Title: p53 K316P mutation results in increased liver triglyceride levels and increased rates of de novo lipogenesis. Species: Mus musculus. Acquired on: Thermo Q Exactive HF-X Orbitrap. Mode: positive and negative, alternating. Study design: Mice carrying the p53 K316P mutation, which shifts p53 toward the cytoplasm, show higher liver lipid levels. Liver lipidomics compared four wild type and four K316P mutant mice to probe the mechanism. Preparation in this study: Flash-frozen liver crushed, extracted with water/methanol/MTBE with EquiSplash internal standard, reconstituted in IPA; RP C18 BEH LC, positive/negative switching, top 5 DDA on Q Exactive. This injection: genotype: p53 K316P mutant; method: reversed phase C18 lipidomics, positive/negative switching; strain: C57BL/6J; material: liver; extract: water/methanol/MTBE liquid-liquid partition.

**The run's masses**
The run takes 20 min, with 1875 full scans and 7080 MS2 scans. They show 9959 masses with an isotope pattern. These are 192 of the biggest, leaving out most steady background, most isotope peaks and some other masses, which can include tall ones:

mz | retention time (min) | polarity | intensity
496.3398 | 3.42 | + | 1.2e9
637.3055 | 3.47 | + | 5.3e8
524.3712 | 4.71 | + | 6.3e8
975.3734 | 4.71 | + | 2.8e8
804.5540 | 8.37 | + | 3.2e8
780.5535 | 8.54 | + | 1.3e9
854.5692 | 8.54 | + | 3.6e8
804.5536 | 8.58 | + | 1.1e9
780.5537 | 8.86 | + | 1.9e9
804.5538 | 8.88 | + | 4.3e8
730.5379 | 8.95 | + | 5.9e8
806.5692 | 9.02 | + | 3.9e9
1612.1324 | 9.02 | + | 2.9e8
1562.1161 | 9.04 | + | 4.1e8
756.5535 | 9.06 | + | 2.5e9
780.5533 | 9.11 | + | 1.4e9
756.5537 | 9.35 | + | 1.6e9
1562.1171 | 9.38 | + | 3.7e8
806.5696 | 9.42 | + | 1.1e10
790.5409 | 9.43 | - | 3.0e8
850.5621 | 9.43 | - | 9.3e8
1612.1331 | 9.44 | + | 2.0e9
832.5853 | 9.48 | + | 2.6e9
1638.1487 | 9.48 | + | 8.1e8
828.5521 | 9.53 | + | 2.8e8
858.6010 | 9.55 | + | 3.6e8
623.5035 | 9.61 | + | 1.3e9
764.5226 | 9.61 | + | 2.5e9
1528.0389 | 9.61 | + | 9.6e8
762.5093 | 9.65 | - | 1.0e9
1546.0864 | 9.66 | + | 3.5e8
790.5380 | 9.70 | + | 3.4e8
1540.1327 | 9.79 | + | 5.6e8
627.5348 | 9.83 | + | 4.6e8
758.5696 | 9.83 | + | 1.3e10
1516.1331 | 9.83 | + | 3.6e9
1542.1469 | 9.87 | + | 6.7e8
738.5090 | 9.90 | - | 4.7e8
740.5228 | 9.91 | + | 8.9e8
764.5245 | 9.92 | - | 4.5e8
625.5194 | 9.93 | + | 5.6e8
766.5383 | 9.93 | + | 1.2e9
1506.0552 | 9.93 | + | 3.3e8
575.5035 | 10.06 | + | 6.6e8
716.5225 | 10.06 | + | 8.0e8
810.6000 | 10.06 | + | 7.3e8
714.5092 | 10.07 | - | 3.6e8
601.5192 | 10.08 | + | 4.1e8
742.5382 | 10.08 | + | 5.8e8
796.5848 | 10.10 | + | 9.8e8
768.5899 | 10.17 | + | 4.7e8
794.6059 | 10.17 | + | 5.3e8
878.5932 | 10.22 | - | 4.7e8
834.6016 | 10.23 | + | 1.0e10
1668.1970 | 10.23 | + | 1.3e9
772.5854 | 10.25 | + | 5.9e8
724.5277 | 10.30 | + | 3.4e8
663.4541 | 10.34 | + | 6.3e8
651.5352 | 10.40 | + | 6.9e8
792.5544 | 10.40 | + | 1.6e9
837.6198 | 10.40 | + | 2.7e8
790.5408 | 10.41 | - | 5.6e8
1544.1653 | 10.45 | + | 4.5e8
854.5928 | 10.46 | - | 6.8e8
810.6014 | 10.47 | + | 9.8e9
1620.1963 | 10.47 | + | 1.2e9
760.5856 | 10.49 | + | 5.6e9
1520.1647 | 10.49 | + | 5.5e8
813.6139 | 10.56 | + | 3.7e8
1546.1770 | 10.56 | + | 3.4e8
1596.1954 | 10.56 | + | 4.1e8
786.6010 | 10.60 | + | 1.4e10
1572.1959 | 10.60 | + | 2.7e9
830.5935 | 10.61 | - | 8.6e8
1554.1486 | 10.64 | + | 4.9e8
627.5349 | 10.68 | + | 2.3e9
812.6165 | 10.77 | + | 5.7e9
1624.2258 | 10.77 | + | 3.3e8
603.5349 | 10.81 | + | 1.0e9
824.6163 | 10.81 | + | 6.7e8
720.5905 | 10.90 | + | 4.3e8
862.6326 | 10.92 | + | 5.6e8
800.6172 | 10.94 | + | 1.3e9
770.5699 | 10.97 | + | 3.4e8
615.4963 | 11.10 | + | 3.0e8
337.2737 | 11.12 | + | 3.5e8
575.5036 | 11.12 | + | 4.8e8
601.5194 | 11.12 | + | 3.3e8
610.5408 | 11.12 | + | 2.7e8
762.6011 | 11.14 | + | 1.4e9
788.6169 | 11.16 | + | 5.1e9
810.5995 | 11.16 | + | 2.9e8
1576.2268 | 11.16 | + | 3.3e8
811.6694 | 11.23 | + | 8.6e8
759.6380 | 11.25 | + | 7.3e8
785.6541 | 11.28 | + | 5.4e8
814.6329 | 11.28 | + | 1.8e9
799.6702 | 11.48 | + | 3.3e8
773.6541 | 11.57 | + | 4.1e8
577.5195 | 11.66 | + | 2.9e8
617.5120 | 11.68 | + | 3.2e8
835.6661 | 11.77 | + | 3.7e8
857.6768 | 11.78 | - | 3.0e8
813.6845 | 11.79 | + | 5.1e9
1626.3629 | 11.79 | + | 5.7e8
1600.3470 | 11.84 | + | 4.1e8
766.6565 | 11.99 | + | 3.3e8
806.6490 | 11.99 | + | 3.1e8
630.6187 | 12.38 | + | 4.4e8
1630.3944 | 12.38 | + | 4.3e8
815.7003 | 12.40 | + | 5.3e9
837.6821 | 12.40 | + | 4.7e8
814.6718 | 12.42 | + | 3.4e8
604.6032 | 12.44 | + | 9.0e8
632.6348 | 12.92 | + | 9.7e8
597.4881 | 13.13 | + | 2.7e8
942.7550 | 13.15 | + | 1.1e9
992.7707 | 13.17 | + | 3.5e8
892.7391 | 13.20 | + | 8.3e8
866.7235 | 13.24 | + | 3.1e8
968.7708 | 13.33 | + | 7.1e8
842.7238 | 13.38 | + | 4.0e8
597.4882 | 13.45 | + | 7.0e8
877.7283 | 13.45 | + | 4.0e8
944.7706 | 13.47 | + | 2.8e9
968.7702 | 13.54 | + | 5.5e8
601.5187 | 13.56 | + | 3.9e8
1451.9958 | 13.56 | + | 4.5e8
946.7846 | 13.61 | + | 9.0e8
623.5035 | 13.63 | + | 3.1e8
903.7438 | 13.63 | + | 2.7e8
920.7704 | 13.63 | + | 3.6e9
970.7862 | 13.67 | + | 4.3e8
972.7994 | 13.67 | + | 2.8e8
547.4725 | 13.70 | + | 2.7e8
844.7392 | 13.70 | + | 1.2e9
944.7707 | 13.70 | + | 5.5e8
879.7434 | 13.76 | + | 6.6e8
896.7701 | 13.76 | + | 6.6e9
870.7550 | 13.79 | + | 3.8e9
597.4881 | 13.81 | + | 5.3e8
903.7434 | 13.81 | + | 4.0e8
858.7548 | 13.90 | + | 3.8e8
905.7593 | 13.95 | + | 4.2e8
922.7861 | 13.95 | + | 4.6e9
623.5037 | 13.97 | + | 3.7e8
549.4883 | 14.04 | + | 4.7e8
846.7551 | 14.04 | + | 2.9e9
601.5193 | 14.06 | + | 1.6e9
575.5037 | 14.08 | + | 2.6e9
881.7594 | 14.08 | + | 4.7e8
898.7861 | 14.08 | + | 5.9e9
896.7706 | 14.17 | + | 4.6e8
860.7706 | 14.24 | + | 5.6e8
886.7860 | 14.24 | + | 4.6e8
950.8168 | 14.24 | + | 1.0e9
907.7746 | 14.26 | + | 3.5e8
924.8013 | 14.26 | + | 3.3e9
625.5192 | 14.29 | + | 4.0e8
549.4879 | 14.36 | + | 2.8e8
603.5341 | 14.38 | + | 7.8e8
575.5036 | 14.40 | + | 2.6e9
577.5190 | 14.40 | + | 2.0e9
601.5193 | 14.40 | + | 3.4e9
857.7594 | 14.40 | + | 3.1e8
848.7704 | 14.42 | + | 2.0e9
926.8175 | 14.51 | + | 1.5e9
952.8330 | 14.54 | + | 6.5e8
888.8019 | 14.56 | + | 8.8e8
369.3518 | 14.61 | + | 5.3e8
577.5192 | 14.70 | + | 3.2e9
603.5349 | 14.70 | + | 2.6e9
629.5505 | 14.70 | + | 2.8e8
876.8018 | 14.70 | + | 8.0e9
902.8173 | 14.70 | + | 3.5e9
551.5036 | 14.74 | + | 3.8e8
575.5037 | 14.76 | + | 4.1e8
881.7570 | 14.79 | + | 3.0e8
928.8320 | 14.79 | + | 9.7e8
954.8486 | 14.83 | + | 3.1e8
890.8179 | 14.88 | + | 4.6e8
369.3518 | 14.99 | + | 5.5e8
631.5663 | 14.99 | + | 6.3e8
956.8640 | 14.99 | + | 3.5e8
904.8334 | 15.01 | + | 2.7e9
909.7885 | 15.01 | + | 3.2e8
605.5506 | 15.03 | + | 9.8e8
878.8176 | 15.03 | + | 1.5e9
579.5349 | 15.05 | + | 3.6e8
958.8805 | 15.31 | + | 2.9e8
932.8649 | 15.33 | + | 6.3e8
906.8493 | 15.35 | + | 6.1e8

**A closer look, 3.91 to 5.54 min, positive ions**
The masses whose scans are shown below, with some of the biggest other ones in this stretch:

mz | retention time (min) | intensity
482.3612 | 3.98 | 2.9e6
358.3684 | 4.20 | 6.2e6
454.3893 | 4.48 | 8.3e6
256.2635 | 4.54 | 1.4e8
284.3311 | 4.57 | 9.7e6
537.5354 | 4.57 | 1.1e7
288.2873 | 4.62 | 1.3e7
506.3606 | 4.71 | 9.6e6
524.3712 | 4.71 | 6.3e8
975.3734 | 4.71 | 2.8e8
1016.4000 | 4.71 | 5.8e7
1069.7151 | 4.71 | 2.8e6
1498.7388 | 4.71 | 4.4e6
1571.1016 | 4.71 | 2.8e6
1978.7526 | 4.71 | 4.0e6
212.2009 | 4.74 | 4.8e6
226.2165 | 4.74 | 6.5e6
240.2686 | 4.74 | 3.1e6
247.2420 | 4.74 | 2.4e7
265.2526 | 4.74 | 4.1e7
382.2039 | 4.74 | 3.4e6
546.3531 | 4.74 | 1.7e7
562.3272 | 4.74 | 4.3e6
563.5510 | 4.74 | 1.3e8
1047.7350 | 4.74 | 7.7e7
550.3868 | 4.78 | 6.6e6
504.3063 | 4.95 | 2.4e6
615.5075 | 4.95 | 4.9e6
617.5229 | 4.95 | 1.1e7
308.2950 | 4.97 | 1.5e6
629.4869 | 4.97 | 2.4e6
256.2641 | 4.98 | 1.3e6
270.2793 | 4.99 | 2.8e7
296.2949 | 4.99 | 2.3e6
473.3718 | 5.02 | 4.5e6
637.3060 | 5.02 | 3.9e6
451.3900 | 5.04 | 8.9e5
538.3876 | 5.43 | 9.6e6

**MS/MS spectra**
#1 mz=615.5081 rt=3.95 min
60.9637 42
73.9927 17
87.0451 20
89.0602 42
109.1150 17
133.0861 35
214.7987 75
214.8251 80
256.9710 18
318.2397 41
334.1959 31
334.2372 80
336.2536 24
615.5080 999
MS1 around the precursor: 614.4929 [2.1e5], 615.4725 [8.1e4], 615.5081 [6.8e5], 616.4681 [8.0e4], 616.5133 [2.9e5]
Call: Fragments with one fitting formula: 89.0602 C4H9O2+, 87.0451 C4H7O2+. Commonly read as 89.0602 (polyethylene glycol unit), though other structures fit. No formula scored well. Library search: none.

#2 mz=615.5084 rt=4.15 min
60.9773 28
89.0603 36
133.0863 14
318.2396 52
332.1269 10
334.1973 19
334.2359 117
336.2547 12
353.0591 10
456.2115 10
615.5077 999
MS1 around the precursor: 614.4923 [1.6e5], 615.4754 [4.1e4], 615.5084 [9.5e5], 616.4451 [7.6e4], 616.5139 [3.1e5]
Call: Tentative composition C36H68N2NaO4+.
Ranked candidates for C36H68N2O4 [M+Na]+: CCCCCCCCC=CCCCCCCCC(=O)NOONC(=O)CCCCCCCC=CCCCCCCCC (in silico): 16%; none of these: 84%
Fragment ions: 334.2359 C18H33NNaO3+; 336.2547 C20H34NO3+; 615.5077 C36H68N2NaO4+ precursor

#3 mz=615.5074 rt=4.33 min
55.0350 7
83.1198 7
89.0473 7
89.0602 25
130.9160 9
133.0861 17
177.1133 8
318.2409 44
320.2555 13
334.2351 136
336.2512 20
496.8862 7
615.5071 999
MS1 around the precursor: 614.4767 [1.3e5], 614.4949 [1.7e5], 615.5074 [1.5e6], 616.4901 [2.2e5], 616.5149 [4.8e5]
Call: Tentative composition C36H68N2NaO4+.
Ranked candidates for C36H68N2O4 [M+Na]+: CCCCCCCCC=CCCCCCCCC(=O)NOONC(=O)CCCCCCCC=CCCCCCCCC (in silico): 16%; none of these: 84%
Fragment ions: 318.2409 C18H33NNaO2+; 334.2351 C18H33NNaO3+; 336.2512 C18H35NNaO3+; 615.5071 C36H68N2NaO4+ precursor

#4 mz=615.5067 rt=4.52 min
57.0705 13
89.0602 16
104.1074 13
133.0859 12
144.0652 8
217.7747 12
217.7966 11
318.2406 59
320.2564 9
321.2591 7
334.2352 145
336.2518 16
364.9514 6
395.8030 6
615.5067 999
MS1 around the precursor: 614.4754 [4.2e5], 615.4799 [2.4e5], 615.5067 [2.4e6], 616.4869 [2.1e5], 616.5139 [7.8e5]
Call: Tentative composition C36H68N2NaO4+.
Ranked candidates for C36H68N2O4 [M+Na]+: CCCCCCCCC=CCCCCCCCC(=O)NOONC(=O)CCCCCCCC=CCCCCCCCC (in silico): 16%; none of these: 84%
Fragment ions: 57.0705 C4H9+; 104.1074 C5H14NO+; 144.0652 C6H10NO3+; 318.2406 C18H33NNaO2+; 320.2564 C18H35NNaO2+; 321.2591 C24H33+; 334.2352 C18H33NNaO3+; 336.2518 C18H35NNaO3+; 615.5067 C36H68N2NaO4+ precursor

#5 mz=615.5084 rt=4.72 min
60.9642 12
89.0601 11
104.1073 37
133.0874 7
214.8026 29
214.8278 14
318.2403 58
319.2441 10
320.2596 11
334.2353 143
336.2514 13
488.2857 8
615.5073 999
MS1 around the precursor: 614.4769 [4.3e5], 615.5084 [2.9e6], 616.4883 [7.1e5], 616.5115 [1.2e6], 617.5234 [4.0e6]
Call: Tentative composition C36H68N2NaO4+.
Ranked candidates for C36H68N2O4 [M+Na]+: CCCCCCCCC=CCCCCCCCC(=O)NOONC(=O)CCCCCCCC=CCCCCCCCC (in silico): 16%; none of these: 84%
Fragment ions: 104.1073 C5H14NO+; 318.2403 C18H33NNaO2+; 320.2596 C20H34NO2+; 334.2353 C18H33NNaO3+; 336.2514 C18H35NNaO3+; 615.5073 C36H68N2NaO4+ precursor

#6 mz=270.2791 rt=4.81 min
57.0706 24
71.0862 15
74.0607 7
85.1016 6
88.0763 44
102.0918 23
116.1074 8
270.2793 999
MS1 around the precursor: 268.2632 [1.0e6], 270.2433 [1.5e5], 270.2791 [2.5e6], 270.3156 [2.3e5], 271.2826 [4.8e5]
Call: Tentatively Heptadecanamide, CCCCCCCCCCCCCCCCC(N)=O or a related isomer (C17H35NO, [M+H]+). Likely class: Fatty Acyls.
Fragment ions: 57.0706 C4H9+; 71.0862 C5H11+; 74.0607 C3H8NO+; 85.1016 C6H13+; 88.0763 C4H10NO+; 102.0918 C5H12NO+; 116.1074 C6H14NO+; 270.2793 C17H36NO+ precursor

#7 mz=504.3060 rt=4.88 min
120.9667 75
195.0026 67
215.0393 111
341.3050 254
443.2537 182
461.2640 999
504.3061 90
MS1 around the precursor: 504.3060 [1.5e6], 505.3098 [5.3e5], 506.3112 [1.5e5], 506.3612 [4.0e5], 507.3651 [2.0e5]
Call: C23H48NO7P, seen as [M+Na]+: LPE 18:0. Belongs to lysophosphatidylethanolamine.
Fragment ions: 195.0026 C3H9NaO6P+; 341.3050 C21H41O3+; 443.2537 C21H41NaO6P+ loss of C2H7NO; 461.2640 C21H43NaO7P+ loss of C2H5N; 504.3061 C23H48NNaO7P+ precursor

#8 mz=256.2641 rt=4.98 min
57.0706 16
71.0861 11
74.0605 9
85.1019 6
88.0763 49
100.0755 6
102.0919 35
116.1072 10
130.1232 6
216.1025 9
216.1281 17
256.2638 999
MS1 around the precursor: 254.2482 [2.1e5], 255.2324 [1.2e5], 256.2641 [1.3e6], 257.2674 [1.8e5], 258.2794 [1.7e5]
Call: [M+H]+ of C16H33NO; probably Palmitamide, CCCCCCCCCCCCCCCC(N)=O or a near isomer. Likely class: Fatty Acyls.
Fragment ions: 57.0706 C4H9+; 71.0861 C5H11+; 74.0605 C3H8NO+; 85.1019 C6H13+; 88.0763 C4H10NO+; 100.0755 C5H10NO+; 102.0919 C5H12NO+; 116.1072 C6H14NO+; 130.1232 C7H16NO+; 256.2638 C16H34NO+ precursor

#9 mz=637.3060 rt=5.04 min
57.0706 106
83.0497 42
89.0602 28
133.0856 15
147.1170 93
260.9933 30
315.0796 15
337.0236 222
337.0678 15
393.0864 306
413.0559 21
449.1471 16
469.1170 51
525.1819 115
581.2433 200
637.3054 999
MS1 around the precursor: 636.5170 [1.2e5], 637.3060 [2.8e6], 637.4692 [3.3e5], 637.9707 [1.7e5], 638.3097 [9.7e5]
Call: [M+H]+ of C33H50O8P2; best candidate, uncertain: CC(C)(C)c1ccc(OP2(=O)OCC3(CO2)COP(=O)(Oc2ccc(C(C)(C)C)cc2C(C)(C)C)OC3)c(C(C)(C)C)c1. This scan alone may not settle the call.
Ranked candidates for C33H50O8P2 [M+H]+: CC(C)(C)c1ccc(OP2(=O)OCC3(CO2)COP(=O)(Oc2ccc(C(C)(C)C)cc2C(C)(C)C)OC3)c(C(C)(C)C)c1: 60%; none of these: 40%
Fragment ions: 57.0706 C4H9+; 83.0497 C5H7O+; 147.1170 C11H15+; 260.9933 C5H11O8P2+; 315.0796 C17H16O4P+; 337.0236 C11H15O8P2+; 393.0864 C15H23O8P2+; 413.0559 C17H19O8P2+; 525.1819 C25H35O8P2+; 581.2433 C29H43O8P2+ loss of C4H8; 637.3054 C33H51O8P2+ precursor

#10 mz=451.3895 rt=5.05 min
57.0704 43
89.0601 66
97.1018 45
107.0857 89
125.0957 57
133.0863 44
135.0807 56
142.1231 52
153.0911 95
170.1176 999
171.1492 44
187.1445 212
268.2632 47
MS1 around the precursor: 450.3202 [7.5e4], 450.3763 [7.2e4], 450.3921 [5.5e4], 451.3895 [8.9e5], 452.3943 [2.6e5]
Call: Tentative composition C27H51N2O3+.
Fragment ions: 57.0704 C4H9+; 97.1018 C7H13+; 107.0857 C8H11+; 125.0957 C8H13O+; 135.0807 C9H11O+; 142.1231 C8H16NO+; 153.0911 C9H13O2+; 170.1176 C9H16NO2+; 171.1492 C9H19N2O+; 187.1445 C9H19N2O2+; 268.2632 C17H34NO+

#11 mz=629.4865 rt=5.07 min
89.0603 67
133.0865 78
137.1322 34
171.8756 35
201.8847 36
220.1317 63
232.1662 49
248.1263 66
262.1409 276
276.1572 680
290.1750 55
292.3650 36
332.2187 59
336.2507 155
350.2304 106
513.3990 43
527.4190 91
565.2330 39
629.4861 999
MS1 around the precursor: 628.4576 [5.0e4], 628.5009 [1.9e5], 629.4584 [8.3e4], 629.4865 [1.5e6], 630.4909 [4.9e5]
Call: Fragments with one fitting formula: 133.0865 C6H13O3+, 89.0603 C4H9O2+. No formula scored well. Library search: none.

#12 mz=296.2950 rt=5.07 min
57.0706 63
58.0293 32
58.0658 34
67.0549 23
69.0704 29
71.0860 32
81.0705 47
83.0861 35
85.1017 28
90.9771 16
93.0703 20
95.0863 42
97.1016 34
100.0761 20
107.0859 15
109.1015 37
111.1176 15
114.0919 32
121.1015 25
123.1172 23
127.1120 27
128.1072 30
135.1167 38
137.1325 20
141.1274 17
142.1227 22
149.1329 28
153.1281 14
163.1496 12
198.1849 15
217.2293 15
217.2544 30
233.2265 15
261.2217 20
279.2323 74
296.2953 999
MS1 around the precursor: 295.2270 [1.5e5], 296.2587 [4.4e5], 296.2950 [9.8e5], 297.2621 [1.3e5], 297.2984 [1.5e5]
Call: Ion formula C19H38NO+; adduct and structure open.
Fragment ions: 57.0706 C4H9+; 58.0293 C2H4NO+; 58.0658 C3H8N+; 67.0549 C5H7+; 69.0704 C5H9+; 71.0860 C5H11+; 81.0705 C6H9+; 83.0861 C6H11+; 85.1017 C6H13+; 93.0703 C7H9+; 95.0863 C7H11+; 97.1016 C7H13+; 100.0761 C5H10NO+; 107.0859 C8H11+; 109.1015 C8H13+; 111.1176 C8H15+; 114.0919 C6H12NO+; 121.1015 C9H13+; 123.1172 C9H15+; 127.1120 C8H15O+; 128.1072 C7H14NO+; 135.1167 C10H15+; 137.1325 C10H17+; 141.1274 C9H17O+; 142.1227 C8H16NO+; 149.1329 C11H17+; 153.1281 C10H17O+; 233.2265 C17H29+; 296.2953 C19H38NO+ precursor

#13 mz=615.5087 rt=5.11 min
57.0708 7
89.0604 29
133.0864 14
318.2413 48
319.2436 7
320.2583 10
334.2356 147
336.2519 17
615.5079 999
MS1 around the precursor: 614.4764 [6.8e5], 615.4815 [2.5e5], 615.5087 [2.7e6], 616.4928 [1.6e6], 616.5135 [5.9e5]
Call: Tentative composition C36H68N2NaO4+.
Ranked candidates for C36H68N2O4 [M+Na]+: CCCCCCCCC=CCCCCCCCC(=O)NOONC(=O)CCCCCCCC=CCCCCCCCC (in silico): 16%; none of these: 84%
Fragment ions: 57.0708 C4H9+; 318.2413 C18H33NNaO2+; 334.2356 C18H33NNaO3+; 336.2519 C18H35NNaO3+; 615.5079 C36H68N2NaO4+ precursor

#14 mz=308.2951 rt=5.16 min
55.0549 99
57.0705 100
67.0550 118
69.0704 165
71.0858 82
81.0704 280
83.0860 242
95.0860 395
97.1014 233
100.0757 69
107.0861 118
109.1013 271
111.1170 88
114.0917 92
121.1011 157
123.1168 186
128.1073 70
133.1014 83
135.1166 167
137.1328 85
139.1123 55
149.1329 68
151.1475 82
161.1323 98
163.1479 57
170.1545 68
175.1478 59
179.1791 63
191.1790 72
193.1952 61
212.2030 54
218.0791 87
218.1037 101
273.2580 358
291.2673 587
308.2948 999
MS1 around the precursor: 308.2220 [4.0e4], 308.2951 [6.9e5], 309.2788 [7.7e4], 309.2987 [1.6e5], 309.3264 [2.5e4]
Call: Ion formula C20H38NO+; adduct and structure open.
Fragment ions: 55.0549 C4H7+; 57.0705 C4H9+; 67.0550 C5H7+; 69.0704 C5H9+; 71.0858 C5H11+; 81.0704 C6H9+; 83.0860 C6H11+; 95.0860 C7H11+; 97.1014 C7H13+; 100.0757 C5H10NO+; 107.0861 C8H11+; 109.1013 C8H13+; 111.1170 C8H15+; 114.0917 C6H12NO+; 121.1011 C9H13+; 123.1168 C9H15+; 128.1073 C7H14NO+; 133.1014 C10H13+; 135.1166 C10H15+; 137.1328 C10H17+; 139.1123 C9H15O+; 149.1329 C11H17+; 161.1323 C12H17+; 163.1479 C12H19+; 170.1545 C10H20NO+; 179.1791 C13H23+; 193.1952 C14H25+; 273.2580 C20H33+ loss of H2O + NH3; 308.2948 C20H38NO+ precursor

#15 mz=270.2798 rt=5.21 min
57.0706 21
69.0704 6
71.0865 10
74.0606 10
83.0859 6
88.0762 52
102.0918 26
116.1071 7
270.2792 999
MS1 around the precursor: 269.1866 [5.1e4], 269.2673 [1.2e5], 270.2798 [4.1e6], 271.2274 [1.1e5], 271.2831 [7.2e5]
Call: Tentatively Heptadecanamide, CCCCCCCCCCCCCCCCC(N)=O or a related isomer (C17H35NO, [M+H]+). Likely class: Fatty Acyls.
Fragment ions: 57.0706 C4H9+; 69.0704 C5H9+; 71.0865 C5H11+; 74.0606 C3H8NO+; 83.0859 C6H11+; 88.0762 C4H10NO+; 102.0918 C5H12NO+; 116.1071 C6H14NO+; 270.2792 C17H36NO+ precursor

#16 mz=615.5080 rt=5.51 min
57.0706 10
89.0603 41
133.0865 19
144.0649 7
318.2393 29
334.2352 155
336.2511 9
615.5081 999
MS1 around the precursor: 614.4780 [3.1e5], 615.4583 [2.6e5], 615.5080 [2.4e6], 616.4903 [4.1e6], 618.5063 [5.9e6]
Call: Tentative composition C36H68N2NaO4+.
Ranked candidates for C36H68N2O4 [M+Na]+: CCCCCCCCC=CCCCCCCCC(=O)NOONC(=O)CCCCCCCC=CCCCCCCCC (in silico): 16%; none of these: 84%
Fragment ions: 57.0706 C4H9+; 334.2352 C18H33NNaO3+; 336.2511 C18H35NNaO3+; 615.5081 C36H68N2NaO4+ precursor

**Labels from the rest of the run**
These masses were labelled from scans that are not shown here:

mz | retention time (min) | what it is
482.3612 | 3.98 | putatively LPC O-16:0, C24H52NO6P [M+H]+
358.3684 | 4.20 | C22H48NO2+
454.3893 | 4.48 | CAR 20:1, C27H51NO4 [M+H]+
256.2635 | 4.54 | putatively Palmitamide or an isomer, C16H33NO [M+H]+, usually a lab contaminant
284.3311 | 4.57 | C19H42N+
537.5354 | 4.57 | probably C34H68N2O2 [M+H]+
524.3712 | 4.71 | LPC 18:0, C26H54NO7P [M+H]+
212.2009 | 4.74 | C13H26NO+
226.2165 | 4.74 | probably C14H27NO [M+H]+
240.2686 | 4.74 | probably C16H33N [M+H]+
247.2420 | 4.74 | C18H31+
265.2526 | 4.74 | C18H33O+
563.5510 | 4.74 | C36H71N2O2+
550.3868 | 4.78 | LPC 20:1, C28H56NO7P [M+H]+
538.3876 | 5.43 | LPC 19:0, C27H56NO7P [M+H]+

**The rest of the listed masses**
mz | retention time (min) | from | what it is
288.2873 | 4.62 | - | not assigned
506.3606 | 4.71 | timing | probably [M+H-H2O]+ of the molecule that gives 524.3712 (LPC 18:0)
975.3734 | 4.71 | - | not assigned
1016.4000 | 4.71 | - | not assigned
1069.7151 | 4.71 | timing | probably [2M+Na]+ of the molecule that gives 524.3712 (LPC 18:0)
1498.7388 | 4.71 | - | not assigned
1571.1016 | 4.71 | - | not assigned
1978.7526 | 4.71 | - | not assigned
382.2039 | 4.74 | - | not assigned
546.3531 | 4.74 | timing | probably [M+Na]+ of the molecule that gives 524.3712 (LPC 18:0)
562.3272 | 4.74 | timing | probably [M+K]+ of the molecule that gives 524.3712 (LPC 18:0)
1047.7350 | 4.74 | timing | probably [2M+H]+ of the molecule that gives 524.3712 (LPC 18:0)
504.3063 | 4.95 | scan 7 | putatively LPE 18:0, C23H48NO7P [M+Na]+
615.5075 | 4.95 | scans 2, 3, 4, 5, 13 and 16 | tentatively C36H68N2NaO4+
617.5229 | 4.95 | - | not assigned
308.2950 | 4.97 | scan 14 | C20H38NO+
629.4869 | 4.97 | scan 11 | not assigned
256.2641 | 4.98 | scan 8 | likely Palmitamide or an isomer, C16H33NO [M+H]+, usually a lab contaminant
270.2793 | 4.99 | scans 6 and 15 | tentatively Heptadecanamide or an isomer, C17H35NO [M+H]+, usually a lab contaminant
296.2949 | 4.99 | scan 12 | C19H38NO+
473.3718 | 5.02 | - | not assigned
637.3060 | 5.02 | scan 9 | tentatively CC(C)(C)c1ccc(OP2(=O)OCC3(CO2)COP(=O)(Oc2ccc(C(C)(C)C)cc2C(C)(C)C)OC3)c(C(C)(C)C)c1, C33H50O8P2 [M+H]+, usually a lab contaminant
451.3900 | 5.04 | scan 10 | tentatively C27H51N2O3+

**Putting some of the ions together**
- At 4.71 min, 6 masses probably come from one molecule, LPC 18:0 (C26H54NO7P): 524.3712 [M+H]+, 546.3531 [M+Na]+, 562.3272 [M+K]+, 506.3606 [M+H-H2O]+, 1047.7350 [2M+H]+ and 1069.7151 [2M+Na]+.